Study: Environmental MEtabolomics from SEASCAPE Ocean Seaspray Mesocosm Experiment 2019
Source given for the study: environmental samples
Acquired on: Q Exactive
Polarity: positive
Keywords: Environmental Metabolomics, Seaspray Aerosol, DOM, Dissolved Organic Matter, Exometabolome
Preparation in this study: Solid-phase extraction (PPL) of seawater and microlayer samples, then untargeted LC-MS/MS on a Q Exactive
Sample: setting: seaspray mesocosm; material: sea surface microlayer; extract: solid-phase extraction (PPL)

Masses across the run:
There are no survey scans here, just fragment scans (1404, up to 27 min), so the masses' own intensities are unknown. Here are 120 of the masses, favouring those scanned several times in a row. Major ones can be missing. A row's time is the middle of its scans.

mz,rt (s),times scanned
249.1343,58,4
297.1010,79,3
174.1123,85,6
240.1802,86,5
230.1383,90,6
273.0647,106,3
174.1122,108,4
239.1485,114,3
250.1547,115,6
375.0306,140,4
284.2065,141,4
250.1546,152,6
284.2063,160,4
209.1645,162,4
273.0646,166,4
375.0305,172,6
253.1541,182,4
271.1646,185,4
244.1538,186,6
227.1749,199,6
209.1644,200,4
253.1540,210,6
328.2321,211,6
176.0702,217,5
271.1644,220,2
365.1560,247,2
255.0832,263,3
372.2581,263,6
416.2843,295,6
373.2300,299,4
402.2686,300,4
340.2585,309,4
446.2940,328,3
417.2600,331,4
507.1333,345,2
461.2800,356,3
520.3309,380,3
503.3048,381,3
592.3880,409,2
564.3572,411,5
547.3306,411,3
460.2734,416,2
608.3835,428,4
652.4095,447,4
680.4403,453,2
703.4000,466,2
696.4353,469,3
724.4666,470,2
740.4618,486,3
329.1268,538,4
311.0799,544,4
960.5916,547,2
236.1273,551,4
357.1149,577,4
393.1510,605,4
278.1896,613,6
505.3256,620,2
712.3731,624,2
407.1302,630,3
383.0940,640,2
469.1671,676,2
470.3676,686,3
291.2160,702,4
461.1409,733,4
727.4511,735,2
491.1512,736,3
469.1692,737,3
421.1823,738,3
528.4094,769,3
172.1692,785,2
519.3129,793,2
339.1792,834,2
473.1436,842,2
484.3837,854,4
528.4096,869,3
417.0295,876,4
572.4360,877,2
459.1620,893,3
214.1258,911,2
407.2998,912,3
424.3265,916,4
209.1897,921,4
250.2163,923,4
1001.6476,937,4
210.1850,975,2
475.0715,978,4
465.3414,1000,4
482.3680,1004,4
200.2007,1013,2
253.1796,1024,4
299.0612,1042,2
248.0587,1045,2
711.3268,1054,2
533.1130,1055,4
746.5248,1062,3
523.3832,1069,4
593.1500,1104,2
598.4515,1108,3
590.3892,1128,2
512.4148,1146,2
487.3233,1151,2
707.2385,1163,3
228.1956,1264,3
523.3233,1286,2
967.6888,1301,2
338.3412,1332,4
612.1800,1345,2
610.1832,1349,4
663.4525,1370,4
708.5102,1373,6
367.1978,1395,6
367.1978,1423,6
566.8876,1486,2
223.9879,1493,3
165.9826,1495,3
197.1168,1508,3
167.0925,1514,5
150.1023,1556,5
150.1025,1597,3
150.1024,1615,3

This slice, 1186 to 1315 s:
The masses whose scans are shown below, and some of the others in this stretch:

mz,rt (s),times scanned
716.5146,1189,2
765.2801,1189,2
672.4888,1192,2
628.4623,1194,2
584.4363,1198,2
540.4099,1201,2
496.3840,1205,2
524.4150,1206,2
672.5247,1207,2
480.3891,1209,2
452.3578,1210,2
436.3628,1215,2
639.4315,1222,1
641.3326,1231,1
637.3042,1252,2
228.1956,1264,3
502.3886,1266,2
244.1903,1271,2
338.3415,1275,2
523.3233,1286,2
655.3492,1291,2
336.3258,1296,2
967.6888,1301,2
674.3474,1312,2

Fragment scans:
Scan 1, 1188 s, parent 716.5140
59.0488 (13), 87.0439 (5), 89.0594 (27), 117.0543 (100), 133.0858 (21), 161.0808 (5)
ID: Tentatively CCCCCCCCCCCCOCCOCCOCCOCCOCCOCCOCCOCCOCCOCCOCC(=O)OC or a related isomer (C35H70O13, [M+NH4]+). Likely class: Carboxylic acids and derivatives.
Peak assignments:
  59.0488 = C3H7O+
  87.0439 = C4H7O2+
  89.0594 = C4H9O2+
  117.0543 = C5H9O3+
  133.0858 = C6H13O3+
  161.0808 = C7H13O4+

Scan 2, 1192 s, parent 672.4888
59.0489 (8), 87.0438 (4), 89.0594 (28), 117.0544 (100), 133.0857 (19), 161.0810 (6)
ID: Tentatively CCCCCCCCCCCCOCCOCCOCCOCCOCCOCCOCCOCCOCCOCC(=O)OC or a related isomer (C33H66O12, [M+NH4]+). Likely class: Carboxylic acids and derivatives.
Peak assignments:
  59.0489 = C3H7O+
  87.0438 = C4H7O2+
  89.0594 = C4H9O2+
  117.0544 = C5H9O3+
  133.0857 = C6H13O3+
  161.0810 = C7H13O4+

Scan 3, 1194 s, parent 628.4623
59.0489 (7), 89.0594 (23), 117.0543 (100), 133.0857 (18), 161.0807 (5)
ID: Tentatively CCCCCCCCCCCCOCCOCCOCCOCCOCCOCCOCCOCCOCC(=O)OC or a related isomer (C31H62O11, [M+NH4]+). Likely class: Carboxylic acids and derivatives.
Peak assignments:
  59.0489 = C3H7O+
  89.0594 = C4H9O2+
  117.0543 = C5H9O3+
  133.0857 = C6H13O3+
  161.0807 = C7H13O4+

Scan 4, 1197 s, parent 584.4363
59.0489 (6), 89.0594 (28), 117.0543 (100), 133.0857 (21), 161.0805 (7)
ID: Tentatively CCCCCCCCCCCCOCCOCCOCCOCCOCCOCCOCCOCC(=O)OC or a related isomer (C29H58O10, [M+NH4]+). Likely class: Carboxylic acids and derivatives.
Peak assignments:
  59.0489 = C3H7O+
  89.0594 = C4H9O2+
  117.0543 = C5H9O3+
  133.0857 = C6H13O3+
  161.0805 = C7H13O4+

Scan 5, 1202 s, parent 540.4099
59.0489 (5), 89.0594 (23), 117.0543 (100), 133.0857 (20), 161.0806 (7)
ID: Likely CCCCCCCCCCCCOCCOCCOCCOCCOCCOCCOCC(=O)OC or a close isomer (C27H54O9, [M+NH4]+). Likely class: Carboxylic acids and derivatives.
Peak assignments:
  59.0489 = C3H7O+
  89.0594 = C4H9O2+
  117.0543 = C5H9O3+
  133.0857 = C6H13O3+
  161.0806 = C7H13O4+

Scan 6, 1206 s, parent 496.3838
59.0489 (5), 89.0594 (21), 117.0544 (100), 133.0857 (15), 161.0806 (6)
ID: Likely CCCCCCCCCCCCOCCOCCOCCOCCOCCOCC(=O)OC or a close isomer (C25H50O8, [M+NH4]+). Likely class: Carboxylic acids and derivatives.
Peak assignments:
  59.0489 = C3H7O+
  89.0594 = C4H9O2+
  117.0544 = C5H9O3+
  133.0857 = C6H13O3+
  161.0806 = C7H13O4+

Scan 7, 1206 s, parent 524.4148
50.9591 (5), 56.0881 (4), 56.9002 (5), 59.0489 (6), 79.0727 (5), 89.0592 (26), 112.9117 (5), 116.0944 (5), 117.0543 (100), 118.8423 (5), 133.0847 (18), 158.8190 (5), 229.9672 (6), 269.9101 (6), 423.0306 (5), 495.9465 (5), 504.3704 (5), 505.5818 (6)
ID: Tentative composition C27H58NO8+. A better scan would help confirm this.
Peak assignments:
  59.0489 = C3H7O+
  117.0543 = C5H9O3+

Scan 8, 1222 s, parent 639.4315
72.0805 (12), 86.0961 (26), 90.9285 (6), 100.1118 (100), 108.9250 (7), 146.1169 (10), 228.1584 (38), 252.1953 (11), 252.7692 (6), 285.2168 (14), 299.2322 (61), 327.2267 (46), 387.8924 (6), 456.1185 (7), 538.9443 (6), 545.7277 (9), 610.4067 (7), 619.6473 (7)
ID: C33H59N4O8+; most likely C33H58N4O8 as [M+H]+. No structure assigned. Likely class: Peptidomimetics. A better scan would help confirm this.
Peak assignments:
  72.0805 = C4H10N+
  86.0961 = C5H12N+
  100.1118 = C6H14N+
  146.1169 = C7H16NO2+
  228.1584 = C12H22NO3+
  252.1953 = C15H26NO2+
  285.2168 = C15H29N2O3+
  299.2322 = C16H31N2O3+
  327.2267 = C17H31N2O4+
  610.4067 = C32H56N3O8+ (loss of CH3N)
Structure candidates for C33H58N4O8 [M+H]+, most likely first:
  Sporidesmolide-I, CC(C)CC1N=C(O)C(C(C)C)N=C(O)C(C(C)C)OC(=O)C(CC(C)C)N(C)C(=O)C(C(C)C)N=C(O)C(C(C)C)OC1=O: 27%
  CC(C)CC1NC(=O)C(C(C)C)NC(=O)CC(C)COC(=O)C(CC(C)C)N(C)C(=O)C(C(C)C)NC(=O)C(C(C)C)OC1=O: 12%
  other: 61%

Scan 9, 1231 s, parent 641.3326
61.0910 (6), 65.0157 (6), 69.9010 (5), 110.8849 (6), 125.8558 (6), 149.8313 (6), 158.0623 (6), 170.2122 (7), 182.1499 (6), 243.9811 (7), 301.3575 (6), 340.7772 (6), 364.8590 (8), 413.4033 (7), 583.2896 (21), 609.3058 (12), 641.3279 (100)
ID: Tentative composition C37H45N4O6+.

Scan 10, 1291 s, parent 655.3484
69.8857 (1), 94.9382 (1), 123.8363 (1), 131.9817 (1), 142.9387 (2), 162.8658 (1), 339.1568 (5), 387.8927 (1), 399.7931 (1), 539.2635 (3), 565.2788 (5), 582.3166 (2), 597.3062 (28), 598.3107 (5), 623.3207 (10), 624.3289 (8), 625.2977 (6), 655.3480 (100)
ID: C38H47N4O6+; most likely C38H46N4O6 as [M+H]+. No structure assigned. Likely class: Tetrapyrroles and derivatives.
Peak assignments:
  539.2635 = C32H35N4O4+ (loss of C6H12O2)
  565.2788 = C34H37N4O4+ (loss of C4H10O2)
  597.3062 = C35H41N4O5+ (loss of C3H6O)
  623.3207 = C37H43N4O5+ (loss of CH4O)
  624.3289 = C37H44N4O5+•
  625.2977 = C36H41N4O6+ (loss of C2H6)
  655.3480 = precursor

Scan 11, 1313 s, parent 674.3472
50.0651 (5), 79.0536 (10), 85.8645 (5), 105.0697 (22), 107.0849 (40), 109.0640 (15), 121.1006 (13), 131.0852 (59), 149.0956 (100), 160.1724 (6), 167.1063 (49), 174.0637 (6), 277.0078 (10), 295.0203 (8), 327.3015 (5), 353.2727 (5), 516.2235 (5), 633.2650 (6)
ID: Small ions: 149.0956 C10H13O+, 131.0852 C10H11+, 121.1006 C9H13+, 107.0849 C8H11+, 105.0697 C8H9+, 79.0536 C6H7+. No confident formula. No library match.

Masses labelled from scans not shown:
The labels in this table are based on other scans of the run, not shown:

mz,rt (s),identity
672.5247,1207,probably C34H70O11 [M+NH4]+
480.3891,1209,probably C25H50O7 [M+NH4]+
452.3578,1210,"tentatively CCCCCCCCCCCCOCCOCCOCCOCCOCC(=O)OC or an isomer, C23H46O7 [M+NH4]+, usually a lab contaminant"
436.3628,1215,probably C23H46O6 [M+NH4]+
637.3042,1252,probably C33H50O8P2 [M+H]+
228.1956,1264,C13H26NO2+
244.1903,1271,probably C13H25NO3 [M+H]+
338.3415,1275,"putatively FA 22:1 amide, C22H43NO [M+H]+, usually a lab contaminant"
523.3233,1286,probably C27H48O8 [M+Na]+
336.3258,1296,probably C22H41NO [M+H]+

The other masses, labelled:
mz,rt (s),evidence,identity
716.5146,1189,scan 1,"tentatively CCCCCCCCCCCCOCCOCCOCCOCCOCCOCCOCCOCCOCCOCCOCC(=O)OC or an isomer, C35H70O13 [M+NH4]+, usually a lab contaminant"
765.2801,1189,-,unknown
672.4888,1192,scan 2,"tentatively CCCCCCCCCCCCOCCOCCOCCOCCOCCOCCOCCOCCOCCOCC(=O)OC or an isomer, C33H66O12 [M+NH4]+, usually a lab contaminant"
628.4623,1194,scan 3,"tentatively CCCCCCCCCCCCOCCOCCOCCOCCOCCOCCOCCOCCOCC(=O)OC or an isomer, C31H62O11 [M+NH4]+, usually a lab contaminant"
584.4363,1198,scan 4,"tentatively CCCCCCCCCCCCOCCOCCOCCOCCOCCOCCOCCOCC(=O)OC or an isomer, C29H58O10 [M+NH4]+, usually a lab contaminant"
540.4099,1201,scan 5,"likely CCCCCCCCCCCCOCCOCCOCCOCCOCCOCCOCC(=O)OC or an isomer, C27H54O9 [M+NH4]+, usually a lab contaminant"
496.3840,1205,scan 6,"likely CCCCCCCCCCCCOCCOCCOCCOCCOCCOCC(=O)OC or an isomer, C25H50O8 [M+NH4]+, usually a lab contaminant"
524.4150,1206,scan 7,tentatively C27H58NO8+
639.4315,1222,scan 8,probably C33H58N4O8 [M+H]+
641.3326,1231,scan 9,tentatively C37H45N4O6+
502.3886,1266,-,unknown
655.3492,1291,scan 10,probably C38H46N4O6 [M+H]+
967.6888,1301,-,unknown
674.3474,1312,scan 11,unknown